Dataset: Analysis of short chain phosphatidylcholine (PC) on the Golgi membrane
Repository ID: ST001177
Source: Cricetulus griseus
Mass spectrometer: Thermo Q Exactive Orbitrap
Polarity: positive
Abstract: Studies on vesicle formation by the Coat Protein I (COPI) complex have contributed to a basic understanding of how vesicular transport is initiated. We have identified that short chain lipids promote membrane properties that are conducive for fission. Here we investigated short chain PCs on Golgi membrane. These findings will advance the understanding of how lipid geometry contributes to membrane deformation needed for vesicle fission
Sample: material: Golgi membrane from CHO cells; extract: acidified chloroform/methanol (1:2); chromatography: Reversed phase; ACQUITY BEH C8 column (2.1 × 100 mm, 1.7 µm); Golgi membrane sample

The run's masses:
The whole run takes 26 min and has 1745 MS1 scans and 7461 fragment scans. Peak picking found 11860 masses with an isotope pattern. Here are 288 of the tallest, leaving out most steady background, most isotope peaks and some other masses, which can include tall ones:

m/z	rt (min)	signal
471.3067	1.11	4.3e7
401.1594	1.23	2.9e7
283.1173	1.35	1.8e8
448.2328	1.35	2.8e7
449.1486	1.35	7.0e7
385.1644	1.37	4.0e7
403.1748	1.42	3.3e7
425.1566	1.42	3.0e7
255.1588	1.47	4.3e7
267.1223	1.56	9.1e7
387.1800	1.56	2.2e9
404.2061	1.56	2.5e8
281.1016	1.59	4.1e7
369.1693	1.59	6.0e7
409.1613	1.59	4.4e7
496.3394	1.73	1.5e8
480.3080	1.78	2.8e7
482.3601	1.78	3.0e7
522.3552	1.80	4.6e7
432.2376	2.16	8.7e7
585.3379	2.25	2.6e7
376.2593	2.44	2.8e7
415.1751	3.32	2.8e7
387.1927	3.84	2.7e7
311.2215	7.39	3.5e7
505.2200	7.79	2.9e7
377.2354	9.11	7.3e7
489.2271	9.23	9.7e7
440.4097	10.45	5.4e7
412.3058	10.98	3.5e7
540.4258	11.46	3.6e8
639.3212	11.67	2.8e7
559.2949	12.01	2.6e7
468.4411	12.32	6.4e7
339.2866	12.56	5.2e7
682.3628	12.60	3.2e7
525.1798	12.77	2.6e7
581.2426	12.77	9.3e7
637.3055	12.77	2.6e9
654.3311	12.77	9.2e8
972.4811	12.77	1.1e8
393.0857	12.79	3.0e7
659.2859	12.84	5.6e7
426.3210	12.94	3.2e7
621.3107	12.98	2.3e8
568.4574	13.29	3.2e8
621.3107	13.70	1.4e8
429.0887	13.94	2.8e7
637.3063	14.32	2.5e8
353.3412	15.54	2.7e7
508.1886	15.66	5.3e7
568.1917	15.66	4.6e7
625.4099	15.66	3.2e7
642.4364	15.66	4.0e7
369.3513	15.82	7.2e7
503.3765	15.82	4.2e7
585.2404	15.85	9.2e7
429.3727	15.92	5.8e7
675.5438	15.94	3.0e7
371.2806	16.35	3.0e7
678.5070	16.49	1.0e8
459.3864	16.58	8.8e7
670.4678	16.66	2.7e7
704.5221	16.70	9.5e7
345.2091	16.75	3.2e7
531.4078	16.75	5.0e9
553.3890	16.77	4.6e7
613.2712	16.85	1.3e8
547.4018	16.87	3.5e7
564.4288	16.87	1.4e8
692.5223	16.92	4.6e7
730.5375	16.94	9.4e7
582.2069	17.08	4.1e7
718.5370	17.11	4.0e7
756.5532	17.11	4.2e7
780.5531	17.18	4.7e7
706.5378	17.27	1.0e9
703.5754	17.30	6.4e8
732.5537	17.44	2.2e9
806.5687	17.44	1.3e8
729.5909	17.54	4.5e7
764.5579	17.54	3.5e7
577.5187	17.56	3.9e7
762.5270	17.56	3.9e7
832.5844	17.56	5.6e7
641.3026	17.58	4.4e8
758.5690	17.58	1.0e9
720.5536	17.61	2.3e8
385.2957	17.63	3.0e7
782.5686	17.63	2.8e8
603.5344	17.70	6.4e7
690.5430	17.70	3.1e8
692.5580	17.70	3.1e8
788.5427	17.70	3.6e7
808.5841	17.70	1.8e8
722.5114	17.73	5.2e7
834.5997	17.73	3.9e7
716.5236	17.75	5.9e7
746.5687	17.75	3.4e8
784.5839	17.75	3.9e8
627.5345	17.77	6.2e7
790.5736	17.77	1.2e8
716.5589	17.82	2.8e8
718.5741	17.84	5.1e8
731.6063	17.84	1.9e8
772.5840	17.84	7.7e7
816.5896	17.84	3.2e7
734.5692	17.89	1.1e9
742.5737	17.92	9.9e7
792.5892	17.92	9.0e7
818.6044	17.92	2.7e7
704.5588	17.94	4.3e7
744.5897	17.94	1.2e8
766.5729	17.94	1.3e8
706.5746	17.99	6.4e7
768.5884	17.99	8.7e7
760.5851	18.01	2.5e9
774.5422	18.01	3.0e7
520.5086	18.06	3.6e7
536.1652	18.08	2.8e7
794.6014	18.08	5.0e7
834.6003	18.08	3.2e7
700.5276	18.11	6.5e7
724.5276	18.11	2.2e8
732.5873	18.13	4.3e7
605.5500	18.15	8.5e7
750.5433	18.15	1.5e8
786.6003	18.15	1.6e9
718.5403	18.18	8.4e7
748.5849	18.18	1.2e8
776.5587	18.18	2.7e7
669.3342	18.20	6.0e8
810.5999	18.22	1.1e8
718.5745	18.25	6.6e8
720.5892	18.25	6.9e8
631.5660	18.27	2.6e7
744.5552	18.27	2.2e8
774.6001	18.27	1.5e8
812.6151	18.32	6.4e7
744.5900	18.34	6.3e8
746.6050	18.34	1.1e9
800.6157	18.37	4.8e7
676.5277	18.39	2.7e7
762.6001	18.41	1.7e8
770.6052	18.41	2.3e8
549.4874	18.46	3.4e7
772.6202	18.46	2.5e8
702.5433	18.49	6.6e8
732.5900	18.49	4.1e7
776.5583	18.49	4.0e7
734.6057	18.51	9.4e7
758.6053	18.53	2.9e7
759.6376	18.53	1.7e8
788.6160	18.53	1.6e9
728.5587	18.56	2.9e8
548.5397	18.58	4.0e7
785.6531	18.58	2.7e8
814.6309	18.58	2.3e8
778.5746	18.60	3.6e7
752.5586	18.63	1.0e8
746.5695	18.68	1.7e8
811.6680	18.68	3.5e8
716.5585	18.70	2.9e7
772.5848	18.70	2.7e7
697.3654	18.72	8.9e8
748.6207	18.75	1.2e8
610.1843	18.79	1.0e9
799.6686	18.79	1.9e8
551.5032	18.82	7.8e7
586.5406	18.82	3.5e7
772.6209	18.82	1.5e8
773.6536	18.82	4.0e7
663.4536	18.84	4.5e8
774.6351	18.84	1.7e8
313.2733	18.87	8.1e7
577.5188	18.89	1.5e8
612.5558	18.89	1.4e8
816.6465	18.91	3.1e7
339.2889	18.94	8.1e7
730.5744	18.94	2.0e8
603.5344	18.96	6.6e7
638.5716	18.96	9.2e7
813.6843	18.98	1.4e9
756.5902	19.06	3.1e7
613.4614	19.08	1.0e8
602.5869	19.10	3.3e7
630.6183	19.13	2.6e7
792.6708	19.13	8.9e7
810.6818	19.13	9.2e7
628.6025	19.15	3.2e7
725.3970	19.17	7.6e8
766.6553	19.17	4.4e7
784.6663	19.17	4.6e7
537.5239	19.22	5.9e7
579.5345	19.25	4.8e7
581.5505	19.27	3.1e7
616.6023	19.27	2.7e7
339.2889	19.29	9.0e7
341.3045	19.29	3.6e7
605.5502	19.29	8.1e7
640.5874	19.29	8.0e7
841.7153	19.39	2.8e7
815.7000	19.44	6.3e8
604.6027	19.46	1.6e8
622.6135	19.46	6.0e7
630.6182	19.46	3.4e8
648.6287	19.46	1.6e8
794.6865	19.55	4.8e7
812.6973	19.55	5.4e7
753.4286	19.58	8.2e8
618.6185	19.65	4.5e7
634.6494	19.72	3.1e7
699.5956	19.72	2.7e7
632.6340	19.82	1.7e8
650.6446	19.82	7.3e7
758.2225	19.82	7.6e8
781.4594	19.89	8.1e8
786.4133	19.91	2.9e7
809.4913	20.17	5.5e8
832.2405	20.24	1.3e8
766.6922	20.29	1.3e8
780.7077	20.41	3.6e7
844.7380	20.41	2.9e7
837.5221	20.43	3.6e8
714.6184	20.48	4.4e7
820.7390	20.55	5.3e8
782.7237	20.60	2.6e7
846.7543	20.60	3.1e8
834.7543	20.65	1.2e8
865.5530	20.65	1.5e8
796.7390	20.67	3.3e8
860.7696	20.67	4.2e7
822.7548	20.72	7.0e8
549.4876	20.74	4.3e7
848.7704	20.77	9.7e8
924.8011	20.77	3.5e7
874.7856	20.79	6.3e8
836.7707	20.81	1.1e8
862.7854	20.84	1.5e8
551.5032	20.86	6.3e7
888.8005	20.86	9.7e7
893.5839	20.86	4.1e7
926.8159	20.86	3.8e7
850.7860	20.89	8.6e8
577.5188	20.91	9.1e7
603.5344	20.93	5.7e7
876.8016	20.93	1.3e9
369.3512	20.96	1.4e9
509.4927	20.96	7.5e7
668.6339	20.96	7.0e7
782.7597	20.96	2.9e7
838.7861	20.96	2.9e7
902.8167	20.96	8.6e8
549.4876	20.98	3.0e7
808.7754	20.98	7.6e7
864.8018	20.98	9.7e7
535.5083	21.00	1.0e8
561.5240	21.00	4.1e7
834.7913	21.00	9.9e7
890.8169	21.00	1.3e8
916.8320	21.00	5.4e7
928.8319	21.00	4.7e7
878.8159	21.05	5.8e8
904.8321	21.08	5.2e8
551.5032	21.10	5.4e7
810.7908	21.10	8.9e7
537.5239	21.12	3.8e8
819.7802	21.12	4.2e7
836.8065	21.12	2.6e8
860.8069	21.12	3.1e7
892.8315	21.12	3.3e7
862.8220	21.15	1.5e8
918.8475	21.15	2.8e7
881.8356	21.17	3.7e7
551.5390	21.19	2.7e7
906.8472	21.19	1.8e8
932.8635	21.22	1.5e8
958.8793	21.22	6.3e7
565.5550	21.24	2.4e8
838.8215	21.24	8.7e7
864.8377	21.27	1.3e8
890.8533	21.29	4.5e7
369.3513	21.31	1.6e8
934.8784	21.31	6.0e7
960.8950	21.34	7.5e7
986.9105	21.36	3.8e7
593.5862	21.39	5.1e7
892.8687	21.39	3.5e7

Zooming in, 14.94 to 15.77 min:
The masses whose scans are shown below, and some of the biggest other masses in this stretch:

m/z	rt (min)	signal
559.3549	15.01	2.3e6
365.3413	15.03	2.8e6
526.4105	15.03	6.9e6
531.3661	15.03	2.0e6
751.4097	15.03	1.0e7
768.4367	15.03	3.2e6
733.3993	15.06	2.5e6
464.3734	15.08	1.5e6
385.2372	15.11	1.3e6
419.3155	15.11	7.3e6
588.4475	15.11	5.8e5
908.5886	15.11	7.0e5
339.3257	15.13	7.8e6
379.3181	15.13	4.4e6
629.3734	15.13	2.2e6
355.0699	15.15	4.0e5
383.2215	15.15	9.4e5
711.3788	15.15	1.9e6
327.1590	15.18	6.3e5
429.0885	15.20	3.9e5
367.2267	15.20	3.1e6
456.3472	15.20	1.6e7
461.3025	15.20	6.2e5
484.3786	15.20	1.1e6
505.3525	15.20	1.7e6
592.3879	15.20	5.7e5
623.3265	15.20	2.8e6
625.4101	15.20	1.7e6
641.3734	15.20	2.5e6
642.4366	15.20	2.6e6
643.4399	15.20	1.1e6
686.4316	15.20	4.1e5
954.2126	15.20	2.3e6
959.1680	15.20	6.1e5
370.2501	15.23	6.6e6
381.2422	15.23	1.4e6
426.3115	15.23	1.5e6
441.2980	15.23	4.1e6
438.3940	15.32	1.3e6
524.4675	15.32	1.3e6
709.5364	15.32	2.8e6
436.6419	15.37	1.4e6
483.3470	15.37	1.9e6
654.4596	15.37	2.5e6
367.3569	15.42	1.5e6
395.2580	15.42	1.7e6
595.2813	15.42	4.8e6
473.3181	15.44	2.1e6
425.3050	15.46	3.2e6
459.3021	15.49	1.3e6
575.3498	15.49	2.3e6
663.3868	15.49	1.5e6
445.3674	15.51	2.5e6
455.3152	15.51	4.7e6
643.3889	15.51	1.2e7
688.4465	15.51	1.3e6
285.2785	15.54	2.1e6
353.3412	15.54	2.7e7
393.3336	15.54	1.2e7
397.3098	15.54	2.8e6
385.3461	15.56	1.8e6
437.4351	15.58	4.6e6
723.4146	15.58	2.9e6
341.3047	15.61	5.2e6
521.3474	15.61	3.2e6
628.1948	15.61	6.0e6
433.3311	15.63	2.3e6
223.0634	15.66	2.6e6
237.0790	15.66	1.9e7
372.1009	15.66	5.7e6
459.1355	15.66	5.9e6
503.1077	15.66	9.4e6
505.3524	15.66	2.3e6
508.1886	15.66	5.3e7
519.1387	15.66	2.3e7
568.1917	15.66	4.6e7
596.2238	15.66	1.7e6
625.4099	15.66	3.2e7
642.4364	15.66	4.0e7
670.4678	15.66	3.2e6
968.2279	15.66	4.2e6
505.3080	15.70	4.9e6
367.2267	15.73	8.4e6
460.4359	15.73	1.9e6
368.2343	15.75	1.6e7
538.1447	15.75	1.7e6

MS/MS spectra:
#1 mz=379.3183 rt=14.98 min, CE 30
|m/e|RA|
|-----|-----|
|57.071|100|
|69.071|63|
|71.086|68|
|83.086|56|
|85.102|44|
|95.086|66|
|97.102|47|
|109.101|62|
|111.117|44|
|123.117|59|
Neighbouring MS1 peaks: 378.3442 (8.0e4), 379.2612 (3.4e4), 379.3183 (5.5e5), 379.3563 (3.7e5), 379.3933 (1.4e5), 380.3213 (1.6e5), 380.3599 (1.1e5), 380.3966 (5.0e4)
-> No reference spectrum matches. No confident formula. Small ions: 111.117 C8H15+, 109.101 C8H13+, 97.102 C7H13+, 95.086 C7H11+, 85.102 C6H13+, 83.086 C6H11+, 71.086 C5H11+, 69.071 C5H9+. The spectrum may be mixed.

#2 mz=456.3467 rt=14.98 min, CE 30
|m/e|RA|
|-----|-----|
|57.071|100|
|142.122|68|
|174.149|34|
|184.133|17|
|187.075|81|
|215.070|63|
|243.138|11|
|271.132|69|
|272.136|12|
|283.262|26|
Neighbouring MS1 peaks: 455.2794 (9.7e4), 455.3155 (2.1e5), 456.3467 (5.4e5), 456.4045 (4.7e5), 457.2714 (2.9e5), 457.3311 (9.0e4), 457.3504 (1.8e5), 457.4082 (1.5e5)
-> Best ion formula, uncertain: C29H46NO3+. (p = 0.79) The spectrum may be mixed.
Peak formulas, by exact mass: m/z 57.071 C4H9+; m/z 174.149 C9H20NO2+; m/z 184.133 C10H18NO2+; m/z 187.075 C12H11O2+; m/z 215.070 C13H11O3+; m/z 243.138 C16H19O2+

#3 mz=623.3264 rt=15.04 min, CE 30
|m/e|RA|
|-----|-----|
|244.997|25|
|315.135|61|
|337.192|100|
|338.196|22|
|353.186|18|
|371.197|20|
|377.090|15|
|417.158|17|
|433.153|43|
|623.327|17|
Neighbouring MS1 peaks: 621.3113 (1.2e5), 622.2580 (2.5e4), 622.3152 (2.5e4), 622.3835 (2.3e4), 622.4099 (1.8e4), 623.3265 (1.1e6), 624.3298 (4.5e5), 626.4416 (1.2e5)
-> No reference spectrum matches. No confident formula.

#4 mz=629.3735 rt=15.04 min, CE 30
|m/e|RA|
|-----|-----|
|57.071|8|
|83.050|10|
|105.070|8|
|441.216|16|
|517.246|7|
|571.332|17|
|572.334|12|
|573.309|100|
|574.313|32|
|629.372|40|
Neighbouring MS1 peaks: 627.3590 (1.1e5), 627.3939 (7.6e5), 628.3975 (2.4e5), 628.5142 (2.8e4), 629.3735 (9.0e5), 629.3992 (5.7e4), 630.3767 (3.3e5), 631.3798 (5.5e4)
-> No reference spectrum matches. No confident formula. Small ions: 105.070 C8H9+, 83.050 C5H7O+.

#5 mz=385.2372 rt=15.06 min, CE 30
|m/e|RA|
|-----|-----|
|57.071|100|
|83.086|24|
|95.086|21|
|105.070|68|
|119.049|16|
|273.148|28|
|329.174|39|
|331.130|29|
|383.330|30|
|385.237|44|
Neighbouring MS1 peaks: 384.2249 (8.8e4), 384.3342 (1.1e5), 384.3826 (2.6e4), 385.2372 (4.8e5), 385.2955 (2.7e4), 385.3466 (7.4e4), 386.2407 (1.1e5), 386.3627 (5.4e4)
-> Best ion formula, uncertain: C24H33O4+. (p = 0.63).
Peak formulas, by exact mass: m/z 57.071 C4H9+; m/z 83.086 C6H11+; m/z 95.086 C7H11+; m/z 105.070 C8H9+; m/z 119.049 C8H7O+; m/z 329.174 C20H25O4+; m/z 385.237 C24H33O4+ precursor

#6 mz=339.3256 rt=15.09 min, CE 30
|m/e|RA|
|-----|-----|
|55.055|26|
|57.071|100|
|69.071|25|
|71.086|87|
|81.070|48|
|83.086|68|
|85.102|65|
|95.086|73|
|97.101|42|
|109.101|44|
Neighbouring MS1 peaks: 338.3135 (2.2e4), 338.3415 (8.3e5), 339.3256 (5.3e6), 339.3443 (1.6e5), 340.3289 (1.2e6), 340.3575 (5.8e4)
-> Likely formula C22H44O3 ([M+H-H2O]+, ion C22H43O2+). (p = 0.80).
Peak formulas, by exact mass: m/z 55.055 C4H7+; m/z 57.071 C4H9+; m/z 69.071 C5H9+; m/z 71.086 C5H11+; m/z 81.070 C6H9+; m/z 83.086 C6H11+; m/z 85.102 C6H13+; m/z 95.086 C7H11+; m/z 97.101 C7H13+; m/z 109.101 C8H13+

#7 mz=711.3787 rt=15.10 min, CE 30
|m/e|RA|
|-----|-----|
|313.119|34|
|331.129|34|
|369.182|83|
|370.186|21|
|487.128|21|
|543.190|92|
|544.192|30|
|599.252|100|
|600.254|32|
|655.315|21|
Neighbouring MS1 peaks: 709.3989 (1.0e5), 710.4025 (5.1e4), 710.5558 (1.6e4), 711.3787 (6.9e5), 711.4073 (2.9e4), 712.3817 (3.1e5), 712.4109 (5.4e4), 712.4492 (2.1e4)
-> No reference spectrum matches. No confident formula.

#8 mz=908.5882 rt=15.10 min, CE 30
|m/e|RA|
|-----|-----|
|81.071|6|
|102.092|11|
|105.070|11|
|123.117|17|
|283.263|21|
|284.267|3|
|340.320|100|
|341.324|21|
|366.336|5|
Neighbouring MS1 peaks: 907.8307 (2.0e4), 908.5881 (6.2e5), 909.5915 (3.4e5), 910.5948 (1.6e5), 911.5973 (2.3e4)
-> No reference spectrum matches. No confident formula. Small ions: 105.070 C8H9+, 102.092 C5H12NO+, 81.071 C6H9+.

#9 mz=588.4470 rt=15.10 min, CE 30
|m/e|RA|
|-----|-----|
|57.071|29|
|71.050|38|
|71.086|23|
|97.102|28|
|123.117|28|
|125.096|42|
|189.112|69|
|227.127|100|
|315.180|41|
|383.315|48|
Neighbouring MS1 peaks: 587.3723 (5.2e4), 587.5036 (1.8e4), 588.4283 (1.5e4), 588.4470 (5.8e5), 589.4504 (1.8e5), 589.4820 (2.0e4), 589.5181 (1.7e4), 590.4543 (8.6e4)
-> Best ion formula, uncertain: C32H62NO8+.
Peak formulas, by exact mass: m/z 57.071 C4H9+; m/z 71.050 C4H7O+; m/z 71.086 C5H11+; m/z 97.102 C7H13+; m/z 125.096 C8H13O+; m/z 189.112 C9H17O4+; m/z 227.127 C12H19O4+; m/z 315.180 C16H27O6+

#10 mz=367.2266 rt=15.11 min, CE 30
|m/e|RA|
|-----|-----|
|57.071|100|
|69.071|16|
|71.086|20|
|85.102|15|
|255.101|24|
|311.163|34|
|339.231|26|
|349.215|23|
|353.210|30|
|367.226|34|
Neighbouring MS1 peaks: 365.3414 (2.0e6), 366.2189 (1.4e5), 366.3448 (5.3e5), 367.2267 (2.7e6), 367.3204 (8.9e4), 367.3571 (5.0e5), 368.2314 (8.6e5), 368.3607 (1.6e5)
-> Likely formula C24H30O3 ([M+H]+, ion C24H31O3+). (p = 0.85).
Peak formulas, by exact mass: m/z 57.071 C4H9+; m/z 69.071 C5H9+; m/z 71.086 C5H11+; m/z 85.102 C6H13+; m/z 353.210 C23H29O3+; m/z 367.226 C24H31O3+ precursor

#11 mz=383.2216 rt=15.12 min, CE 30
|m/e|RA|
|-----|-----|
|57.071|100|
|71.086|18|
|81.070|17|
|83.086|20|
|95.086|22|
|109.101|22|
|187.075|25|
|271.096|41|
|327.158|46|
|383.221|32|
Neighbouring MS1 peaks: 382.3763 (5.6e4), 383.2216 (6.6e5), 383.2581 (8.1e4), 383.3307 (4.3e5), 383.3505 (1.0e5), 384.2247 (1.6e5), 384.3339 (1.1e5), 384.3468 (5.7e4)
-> Best ion formula, uncertain: C24H31O4+. (p = 0.61) The spectrum may be mixed.
Peak formulas, by exact mass: m/z 57.071 C4H9+; m/z 71.086 C5H11+; m/z 81.070 C6H9+; m/z 83.086 C6H11+; m/z 95.086 C7H11+; m/z 109.101 C8H13+; m/z 187.075 C12H11O2+; m/z 383.221 C24H31O4+ precursor

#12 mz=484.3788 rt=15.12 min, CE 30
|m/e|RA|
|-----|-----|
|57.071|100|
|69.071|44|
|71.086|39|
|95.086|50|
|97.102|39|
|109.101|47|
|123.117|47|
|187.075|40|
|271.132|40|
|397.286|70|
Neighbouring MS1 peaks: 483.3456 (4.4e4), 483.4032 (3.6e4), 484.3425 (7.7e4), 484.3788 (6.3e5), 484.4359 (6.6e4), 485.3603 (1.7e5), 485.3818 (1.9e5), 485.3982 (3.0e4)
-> Best ion formula, uncertain: C31H50NO3+. (p = 0.53).
Peak formulas, by exact mass: m/z 57.071 C4H9+; m/z 69.071 C5H9+; m/z 71.086 C5H11+; m/z 95.086 C7H11+; m/z 97.102 C7H13+; m/z 109.101 C8H13+; m/z 187.075 C12H11O2+
Chance of each structure for C31H46O3 [M+NH4]+: Phytonadione epoxide, (E,2S,3R)-, CC(=CCC12OC1(C)C(=O)c1ccccc1C2=O)CCCC(C)CCCC(C)CCCC(C)C: 21%; something else: 79%

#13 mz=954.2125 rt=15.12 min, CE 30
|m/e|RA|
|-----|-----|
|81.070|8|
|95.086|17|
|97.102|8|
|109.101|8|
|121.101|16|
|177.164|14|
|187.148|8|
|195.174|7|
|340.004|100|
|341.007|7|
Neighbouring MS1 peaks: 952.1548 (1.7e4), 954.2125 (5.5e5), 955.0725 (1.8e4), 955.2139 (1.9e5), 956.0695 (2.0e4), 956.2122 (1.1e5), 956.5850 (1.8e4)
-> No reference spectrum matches. No confident formula. Small ions: 121.101 C9H13+, 109.101 C8H13+, 97.102 C7H13+, 95.086 C7H11+, 81.070 C6H9+.

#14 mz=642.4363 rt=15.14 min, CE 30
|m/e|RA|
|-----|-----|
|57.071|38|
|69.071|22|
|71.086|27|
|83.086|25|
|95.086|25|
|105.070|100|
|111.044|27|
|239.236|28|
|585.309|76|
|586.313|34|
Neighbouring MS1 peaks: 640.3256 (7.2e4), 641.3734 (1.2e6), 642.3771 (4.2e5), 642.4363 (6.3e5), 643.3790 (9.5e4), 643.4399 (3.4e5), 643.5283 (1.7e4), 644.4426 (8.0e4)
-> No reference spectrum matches. No confident formula. Small ions: 111.044 C6H7O2+, 105.070 C8H9+, 95.086 C7H11+, 83.086 C6H11+, 71.086 C5H11+, 69.071 C5H9+.

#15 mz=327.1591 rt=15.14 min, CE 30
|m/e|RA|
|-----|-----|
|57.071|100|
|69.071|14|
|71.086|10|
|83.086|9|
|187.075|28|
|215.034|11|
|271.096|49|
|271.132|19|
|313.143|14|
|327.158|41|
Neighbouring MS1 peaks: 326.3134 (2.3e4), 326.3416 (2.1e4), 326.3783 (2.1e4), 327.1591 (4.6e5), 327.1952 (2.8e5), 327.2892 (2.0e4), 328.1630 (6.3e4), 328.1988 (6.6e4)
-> Best ion formula, uncertain: C20H23O4+. (p = 0.83).
Peak formulas, by exact mass: m/z 57.071 C4H9+; m/z 69.071 C5H9+; m/z 71.086 C5H11+; m/z 83.086 C6H11+; m/z 187.075 C12H11O2+; m/z 215.034 C12H7O4+; m/z 313.143 C19H21O4+; m/z 327.158 C20H23O4+ precursor

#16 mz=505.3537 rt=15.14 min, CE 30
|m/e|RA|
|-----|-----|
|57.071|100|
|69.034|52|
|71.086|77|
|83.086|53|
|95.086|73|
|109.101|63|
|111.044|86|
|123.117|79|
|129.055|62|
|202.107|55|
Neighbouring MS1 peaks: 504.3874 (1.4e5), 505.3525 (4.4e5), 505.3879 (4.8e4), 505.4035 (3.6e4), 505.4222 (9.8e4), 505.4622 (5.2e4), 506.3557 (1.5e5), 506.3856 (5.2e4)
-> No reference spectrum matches. No confident formula. Small ions: 129.055 C6H9O3+, 111.044 C6H7O2+, 109.101 C8H13+, 95.086 C7H11+, 83.086 C6H11+, 71.086 C5H11+, 69.034 C4H5O+.

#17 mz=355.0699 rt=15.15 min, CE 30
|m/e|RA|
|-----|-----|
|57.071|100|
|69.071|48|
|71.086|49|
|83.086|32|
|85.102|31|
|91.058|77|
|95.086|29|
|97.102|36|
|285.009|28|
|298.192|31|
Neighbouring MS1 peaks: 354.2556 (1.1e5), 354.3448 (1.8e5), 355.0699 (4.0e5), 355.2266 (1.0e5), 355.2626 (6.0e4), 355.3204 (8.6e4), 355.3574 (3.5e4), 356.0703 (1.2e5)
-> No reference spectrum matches. No confident formula. Small ions: 97.102 C7H13+, 95.086 C7H11+, 85.102 C6H13+, 83.086 C6H11+, 71.086 C5H11+, 69.071 C5H9+. The spectrum may be mixed.

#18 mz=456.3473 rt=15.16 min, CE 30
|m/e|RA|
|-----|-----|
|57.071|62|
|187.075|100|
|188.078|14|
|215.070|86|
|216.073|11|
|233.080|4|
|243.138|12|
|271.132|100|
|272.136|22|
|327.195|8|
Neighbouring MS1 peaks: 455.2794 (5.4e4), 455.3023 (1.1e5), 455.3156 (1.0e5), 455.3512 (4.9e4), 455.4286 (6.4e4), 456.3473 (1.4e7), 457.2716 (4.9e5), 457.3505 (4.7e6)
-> Best ion formula, uncertain: C29H46NO3+. (p = 0.79).
Peak formulas, by exact mass: m/z 57.071 C4H9+; m/z 187.075 C12H11O2+; m/z 215.070 C13H11O3+; m/z 243.138 C16H19O2+; m/z 271.132 C17H19O3+

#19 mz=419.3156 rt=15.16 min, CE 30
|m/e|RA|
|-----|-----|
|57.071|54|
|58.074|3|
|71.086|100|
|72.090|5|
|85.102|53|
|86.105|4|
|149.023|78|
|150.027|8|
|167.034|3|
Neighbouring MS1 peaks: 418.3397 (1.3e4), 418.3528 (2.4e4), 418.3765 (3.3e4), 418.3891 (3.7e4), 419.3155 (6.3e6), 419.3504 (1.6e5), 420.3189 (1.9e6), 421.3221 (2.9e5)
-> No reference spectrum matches. No confident formula. Small ions: 85.102 C6H13+, 71.086 C5H11+.

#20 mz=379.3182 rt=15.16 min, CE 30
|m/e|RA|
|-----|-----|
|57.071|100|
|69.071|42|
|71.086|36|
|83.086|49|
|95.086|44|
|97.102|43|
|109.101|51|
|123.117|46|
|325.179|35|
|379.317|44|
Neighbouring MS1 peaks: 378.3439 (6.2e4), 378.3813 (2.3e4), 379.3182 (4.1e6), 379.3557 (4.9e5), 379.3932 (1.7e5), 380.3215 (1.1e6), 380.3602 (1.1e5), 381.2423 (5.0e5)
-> Elutes with scan 6, and the two masses fit one molecule, C22H44O3, as [M+H-H2O]+ there and [M+Na]+ here. From this scan alone: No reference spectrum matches. No confident formula. Small ions: 109.101 C8H13+, 97.102 C7H13+, 95.086 C7H11+, 83.086 C6H11+, 71.086 C5H11+, 69.071 C5H9+.

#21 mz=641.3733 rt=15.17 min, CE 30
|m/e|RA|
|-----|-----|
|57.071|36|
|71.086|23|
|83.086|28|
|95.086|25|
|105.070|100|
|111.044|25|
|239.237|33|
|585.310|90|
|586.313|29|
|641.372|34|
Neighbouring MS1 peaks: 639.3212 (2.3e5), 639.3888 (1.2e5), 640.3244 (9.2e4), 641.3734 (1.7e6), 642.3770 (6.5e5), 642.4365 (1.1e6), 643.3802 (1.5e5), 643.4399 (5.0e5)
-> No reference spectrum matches. No confident formula. Small ions: 111.044 C6H7O2+, 105.070 C8H9+, 95.086 C7H11+, 83.086 C6H11+, 71.086 C5H11+.

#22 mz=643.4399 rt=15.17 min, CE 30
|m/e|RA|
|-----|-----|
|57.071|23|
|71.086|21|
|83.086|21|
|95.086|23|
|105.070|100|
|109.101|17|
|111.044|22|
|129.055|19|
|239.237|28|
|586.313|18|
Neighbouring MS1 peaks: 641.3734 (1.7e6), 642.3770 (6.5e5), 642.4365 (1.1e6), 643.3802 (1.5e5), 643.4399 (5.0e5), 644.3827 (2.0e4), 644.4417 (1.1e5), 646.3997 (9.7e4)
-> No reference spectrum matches. Ranked ion formulas (unconfirmed): C35H63O10+ 0.45. Small ions: 129.055 C6H9O3+, 111.044 C6H7O2+, 109.101 C8H13+, 105.070 C8H9+, 95.086 C7H11+, 83.086 C6H11+, 71.086 C5H11+.

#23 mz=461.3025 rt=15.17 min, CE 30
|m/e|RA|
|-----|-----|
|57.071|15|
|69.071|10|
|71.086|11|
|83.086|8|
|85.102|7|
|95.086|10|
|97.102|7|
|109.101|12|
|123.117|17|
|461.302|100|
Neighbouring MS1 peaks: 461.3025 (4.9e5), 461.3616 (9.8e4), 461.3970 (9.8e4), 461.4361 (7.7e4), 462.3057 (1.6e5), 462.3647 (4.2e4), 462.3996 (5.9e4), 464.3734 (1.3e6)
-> Best ion formula, uncertain: C29H42NaO3+. Another ion of the same compound would help confirm this. (p = 0.78).
Peak formulas, by exact mass: m/z 57.071 C4H9+; m/z 69.071 C5H9+; m/z 71.086 C5H11+; m/z 83.086 C6H11+; m/z 85.102 C6H13+; m/z 95.086 C7H11+; m/z 97.102 C7H13+; m/z 109.101 C8H13+; m/z 461.302 C29H42NaO3+ precursor

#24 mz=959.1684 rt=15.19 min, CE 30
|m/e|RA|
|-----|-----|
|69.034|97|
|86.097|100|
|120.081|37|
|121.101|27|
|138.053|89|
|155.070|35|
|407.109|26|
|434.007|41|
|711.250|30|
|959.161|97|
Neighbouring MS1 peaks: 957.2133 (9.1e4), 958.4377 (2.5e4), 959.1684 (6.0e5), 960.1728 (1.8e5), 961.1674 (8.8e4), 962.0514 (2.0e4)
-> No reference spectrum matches. No confident formula. Small ions: 121.101 C9H13+, 120.081 C8H10N+, 86.097 C5H12N+, 69.034 C4H5O+.

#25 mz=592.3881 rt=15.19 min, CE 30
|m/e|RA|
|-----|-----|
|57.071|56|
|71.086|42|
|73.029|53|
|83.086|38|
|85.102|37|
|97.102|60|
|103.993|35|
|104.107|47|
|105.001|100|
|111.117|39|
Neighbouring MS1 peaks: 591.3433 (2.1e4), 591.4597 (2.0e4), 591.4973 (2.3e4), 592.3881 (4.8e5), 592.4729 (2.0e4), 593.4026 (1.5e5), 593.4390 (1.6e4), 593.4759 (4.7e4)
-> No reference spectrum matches. No confident formula. Small ions: 111.117 C8H15+, 104.107 C5H14NO+, 97.102 C7H13+, 85.102 C6H13+, 83.086 C6H11+, 73.029 C3H5O2+, 71.086 C5H11+.

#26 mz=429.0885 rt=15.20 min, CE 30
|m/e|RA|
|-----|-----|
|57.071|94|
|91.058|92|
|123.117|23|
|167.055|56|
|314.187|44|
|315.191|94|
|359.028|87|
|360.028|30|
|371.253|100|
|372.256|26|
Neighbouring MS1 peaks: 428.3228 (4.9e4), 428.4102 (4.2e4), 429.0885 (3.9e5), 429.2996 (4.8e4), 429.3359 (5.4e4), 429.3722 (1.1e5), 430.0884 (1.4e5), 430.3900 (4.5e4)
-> Likely metal adduct ion. (p = 0.97)

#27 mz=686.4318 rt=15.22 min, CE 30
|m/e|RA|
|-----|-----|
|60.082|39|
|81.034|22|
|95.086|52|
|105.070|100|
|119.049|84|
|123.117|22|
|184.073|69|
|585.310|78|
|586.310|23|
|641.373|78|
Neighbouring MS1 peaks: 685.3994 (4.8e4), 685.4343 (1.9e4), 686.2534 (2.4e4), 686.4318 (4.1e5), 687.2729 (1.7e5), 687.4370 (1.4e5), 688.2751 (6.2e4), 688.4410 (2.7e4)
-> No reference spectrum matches. No confident formula. Small ions: 105.070 C8H9+, 95.086 C7H11+, 81.034 C5H5O+.

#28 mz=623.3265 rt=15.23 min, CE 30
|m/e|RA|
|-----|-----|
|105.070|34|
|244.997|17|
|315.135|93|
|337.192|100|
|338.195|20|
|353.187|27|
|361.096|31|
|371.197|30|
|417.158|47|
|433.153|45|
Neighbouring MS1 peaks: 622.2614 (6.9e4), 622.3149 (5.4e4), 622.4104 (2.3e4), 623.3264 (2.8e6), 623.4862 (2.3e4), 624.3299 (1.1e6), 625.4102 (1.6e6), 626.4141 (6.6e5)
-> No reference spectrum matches. No confident formula. Small ions: 105.070 C8H9+.

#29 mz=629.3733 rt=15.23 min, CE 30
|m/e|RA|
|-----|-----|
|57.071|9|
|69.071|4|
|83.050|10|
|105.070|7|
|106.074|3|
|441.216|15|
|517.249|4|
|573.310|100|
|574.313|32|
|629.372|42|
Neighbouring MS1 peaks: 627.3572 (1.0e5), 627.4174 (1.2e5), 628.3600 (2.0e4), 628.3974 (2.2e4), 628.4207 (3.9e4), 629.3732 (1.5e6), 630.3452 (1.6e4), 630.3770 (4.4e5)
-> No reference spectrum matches. No confident formula. Small ions: 105.070 C8H9+, 83.050 C5H7O+.

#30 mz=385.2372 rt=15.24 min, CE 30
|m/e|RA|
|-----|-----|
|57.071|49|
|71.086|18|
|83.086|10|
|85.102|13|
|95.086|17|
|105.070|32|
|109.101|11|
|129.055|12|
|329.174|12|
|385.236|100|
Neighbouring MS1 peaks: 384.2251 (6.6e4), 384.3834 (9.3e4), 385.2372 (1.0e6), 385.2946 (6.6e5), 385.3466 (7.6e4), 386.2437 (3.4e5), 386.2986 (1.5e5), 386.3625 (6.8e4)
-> Best ion formula, uncertain: C24H33O4+. (p = 0.63).
Peak formulas, by exact mass: m/z 57.071 C4H9+; m/z 71.086 C5H11+; m/z 83.086 C6H11+; m/z 85.102 C6H13+; m/z 95.086 C7H11+; m/z 105.070 C8H9+; m/z 109.101 C8H13+; m/z 129.055 C6H9O3+; m/z 329.174 C20H25O4+; m/z 385.236 C24H33O4+ precursor

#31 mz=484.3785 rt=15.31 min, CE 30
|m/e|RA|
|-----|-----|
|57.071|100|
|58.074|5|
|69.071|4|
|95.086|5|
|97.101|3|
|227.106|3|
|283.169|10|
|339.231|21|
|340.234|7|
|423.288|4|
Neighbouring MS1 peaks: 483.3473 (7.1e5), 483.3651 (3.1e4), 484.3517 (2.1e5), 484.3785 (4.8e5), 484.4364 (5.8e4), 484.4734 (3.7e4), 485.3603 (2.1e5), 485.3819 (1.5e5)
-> Best ion formula, uncertain: C31H50NO3+. (p = 0.74).
Peak formulas, by exact mass: m/z 57.071 C4H9+; m/z 95.086 C7H11+

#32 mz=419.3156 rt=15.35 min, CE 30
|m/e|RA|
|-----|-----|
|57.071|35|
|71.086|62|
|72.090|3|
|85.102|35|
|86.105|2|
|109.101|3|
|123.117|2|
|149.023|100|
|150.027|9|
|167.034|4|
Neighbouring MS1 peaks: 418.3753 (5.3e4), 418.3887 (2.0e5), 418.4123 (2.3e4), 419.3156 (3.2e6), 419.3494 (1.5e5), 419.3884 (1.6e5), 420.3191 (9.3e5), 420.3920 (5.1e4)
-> Best formula C26H42O4 as [M+H]+; not identified further.
Peak formulas, by exact mass: m/z 57.071 C4H9+; m/z 71.086 C5H11+; m/z 85.102 C6H13+; m/z 149.023 C8H5O3+

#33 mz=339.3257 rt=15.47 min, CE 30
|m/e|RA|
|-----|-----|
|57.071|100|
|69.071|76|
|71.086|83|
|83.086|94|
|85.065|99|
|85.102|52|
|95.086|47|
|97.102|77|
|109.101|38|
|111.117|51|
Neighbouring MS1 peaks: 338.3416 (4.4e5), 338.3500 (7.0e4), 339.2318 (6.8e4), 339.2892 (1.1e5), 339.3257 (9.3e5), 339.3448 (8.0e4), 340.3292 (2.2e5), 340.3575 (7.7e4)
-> Likely formula C22H44O3 ([M+H-H2O]+, ion C22H43O2+). (p = 0.81). Likely class: Fatty Acyls.
Peak formulas, by exact mass: m/z 57.071 C4H9+; m/z 69.071 C5H9+; m/z 71.086 C5H11+; m/z 83.086 C6H11+; m/z 85.065 C5H9O+; m/z 85.102 C6H13+; m/z 95.086 C7H11+; m/z 97.102 C7H13+; m/z 109.101 C8H13+; m/z 111.117 C8H15+

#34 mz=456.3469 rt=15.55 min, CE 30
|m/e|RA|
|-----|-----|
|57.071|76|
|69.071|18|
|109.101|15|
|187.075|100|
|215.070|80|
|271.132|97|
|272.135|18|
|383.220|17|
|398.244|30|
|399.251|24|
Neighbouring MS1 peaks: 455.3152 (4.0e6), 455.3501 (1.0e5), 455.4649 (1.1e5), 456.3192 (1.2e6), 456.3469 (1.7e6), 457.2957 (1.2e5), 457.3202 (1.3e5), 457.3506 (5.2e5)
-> Best ion formula, uncertain: C29H46NO3+. (p = 0.79).
Peak formulas, by exact mass: m/z 57.071 C4H9+; m/z 69.071 C5H9+; m/z 109.101 C8H13+; m/z 187.075 C12H11O2+; m/z 215.070 C13H11O3+

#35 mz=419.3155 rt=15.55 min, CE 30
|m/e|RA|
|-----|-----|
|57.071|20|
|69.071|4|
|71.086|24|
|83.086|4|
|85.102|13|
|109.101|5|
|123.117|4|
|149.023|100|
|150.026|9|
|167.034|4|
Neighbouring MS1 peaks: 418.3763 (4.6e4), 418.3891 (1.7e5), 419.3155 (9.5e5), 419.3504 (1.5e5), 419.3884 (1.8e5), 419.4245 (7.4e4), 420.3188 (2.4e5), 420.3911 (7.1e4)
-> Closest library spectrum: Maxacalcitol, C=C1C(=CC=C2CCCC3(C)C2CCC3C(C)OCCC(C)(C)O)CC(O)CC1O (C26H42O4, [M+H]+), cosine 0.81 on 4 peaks; too weak to name it. Ranked ion formulas (unconfirmed): C26H43O4+ 0.86. Assuming C26H43O4+: assigned ions: 149.023 C8H5O3+, 109.101 C8H13+, 85.102 C6H13+, 71.086 C5H11+, 69.071 C5H9+, 57.071 C4H9+.

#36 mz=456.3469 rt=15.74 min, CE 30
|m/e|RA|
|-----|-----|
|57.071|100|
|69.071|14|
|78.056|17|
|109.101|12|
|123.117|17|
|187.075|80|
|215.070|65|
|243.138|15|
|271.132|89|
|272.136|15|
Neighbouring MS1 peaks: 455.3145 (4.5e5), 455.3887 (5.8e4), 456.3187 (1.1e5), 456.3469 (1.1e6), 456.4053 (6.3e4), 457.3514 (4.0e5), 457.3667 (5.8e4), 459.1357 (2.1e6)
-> Best ion formula, uncertain: C29H46NO3+. (p = 0.79).
Peak formulas, by exact mass: m/z 57.071 C4H9+; m/z 69.071 C5H9+; m/z 109.101 C8H13+; m/z 187.075 C12H11O2+; m/z 215.070 C13H11O3+; m/z 243.138 C16H19O2+; m/z 271.132 C17H19O3+

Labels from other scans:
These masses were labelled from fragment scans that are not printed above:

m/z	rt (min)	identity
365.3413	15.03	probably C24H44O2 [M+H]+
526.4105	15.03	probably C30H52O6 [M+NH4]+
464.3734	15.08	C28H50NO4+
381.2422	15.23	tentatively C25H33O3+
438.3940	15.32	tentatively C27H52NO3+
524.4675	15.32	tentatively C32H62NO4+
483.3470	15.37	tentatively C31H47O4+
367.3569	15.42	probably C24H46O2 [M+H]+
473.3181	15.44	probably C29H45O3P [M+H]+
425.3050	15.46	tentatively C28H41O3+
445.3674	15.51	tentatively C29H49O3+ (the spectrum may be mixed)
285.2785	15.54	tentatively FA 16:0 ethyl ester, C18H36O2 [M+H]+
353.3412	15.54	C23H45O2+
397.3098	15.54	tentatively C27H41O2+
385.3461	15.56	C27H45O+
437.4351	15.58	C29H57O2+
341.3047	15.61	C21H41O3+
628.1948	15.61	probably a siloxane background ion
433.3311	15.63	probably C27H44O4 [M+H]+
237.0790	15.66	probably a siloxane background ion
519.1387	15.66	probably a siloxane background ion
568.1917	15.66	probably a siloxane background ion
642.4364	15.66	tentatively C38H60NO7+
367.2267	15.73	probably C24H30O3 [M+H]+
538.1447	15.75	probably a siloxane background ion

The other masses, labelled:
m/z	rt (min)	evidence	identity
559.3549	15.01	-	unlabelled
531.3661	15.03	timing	probably [M+Na]+ of the molecule that gives 526.4105 (C30H52O6)
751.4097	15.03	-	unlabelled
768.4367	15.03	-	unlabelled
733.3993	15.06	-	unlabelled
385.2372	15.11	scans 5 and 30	tentatively C24H33O4+
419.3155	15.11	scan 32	probably C26H42O4 [M+H]+
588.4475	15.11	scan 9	tentatively C32H62NO8+
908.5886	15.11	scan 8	unlabelled
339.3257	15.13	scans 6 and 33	probably C22H44O3 [M+H-H2O]+
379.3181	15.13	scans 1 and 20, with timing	probably [M+Na]+ of the molecule that gives 339.3257 (C22H44O3)
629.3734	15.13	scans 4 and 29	unlabelled
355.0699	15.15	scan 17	unlabelled
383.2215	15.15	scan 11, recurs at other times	tentatively C24H31O4+ (the spectrum may be mixed) (perhaps background, or a peak's tail)
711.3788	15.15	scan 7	unlabelled
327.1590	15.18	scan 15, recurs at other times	tentatively C20H23O4+ (perhaps background, or a peak's tail)
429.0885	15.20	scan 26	probably a metal adduct ion
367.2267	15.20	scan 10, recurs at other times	probably C24H30O3 [M+H]+ (perhaps background, or a peak's tail)
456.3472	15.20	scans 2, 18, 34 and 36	tentatively C29H46NO3+ (the spectrum may be mixed)
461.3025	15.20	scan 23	tentatively C29H42NaO3+
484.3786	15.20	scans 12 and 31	tentatively C31H50NO3+
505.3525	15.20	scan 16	unlabelled
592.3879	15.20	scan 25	unlabelled
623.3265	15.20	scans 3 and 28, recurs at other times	unlabelled (perhaps background, or a peak's tail)
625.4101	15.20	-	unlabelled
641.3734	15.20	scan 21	unlabelled
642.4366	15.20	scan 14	unlabelled
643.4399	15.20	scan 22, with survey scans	probably an isotope peak of 642.4366
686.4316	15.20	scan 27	unlabelled
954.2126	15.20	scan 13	unlabelled
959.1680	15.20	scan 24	unlabelled
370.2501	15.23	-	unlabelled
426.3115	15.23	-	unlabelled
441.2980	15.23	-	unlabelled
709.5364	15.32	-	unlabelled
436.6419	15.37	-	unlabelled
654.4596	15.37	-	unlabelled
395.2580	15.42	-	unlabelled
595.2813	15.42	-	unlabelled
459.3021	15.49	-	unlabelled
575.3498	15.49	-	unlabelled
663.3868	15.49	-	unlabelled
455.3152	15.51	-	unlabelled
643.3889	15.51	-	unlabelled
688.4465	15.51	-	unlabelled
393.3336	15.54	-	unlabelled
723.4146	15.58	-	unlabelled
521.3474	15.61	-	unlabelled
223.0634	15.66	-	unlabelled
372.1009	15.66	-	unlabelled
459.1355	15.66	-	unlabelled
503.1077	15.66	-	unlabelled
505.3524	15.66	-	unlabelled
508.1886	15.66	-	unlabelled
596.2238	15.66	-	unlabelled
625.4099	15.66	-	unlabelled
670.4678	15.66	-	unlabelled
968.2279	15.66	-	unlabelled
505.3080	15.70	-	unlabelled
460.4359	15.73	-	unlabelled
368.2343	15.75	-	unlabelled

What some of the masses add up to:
- At 15.03 min, 2 masses probably come from one molecule, C30H52O6: 526.4105 [M+NH4]+ and 531.3661 [M+Na]+.
- At 15.13 min, 2 masses probably come from one molecule, C22H44O3: 339.3257 [M+H-H2O]+ and 379.3181 [M+Na]+.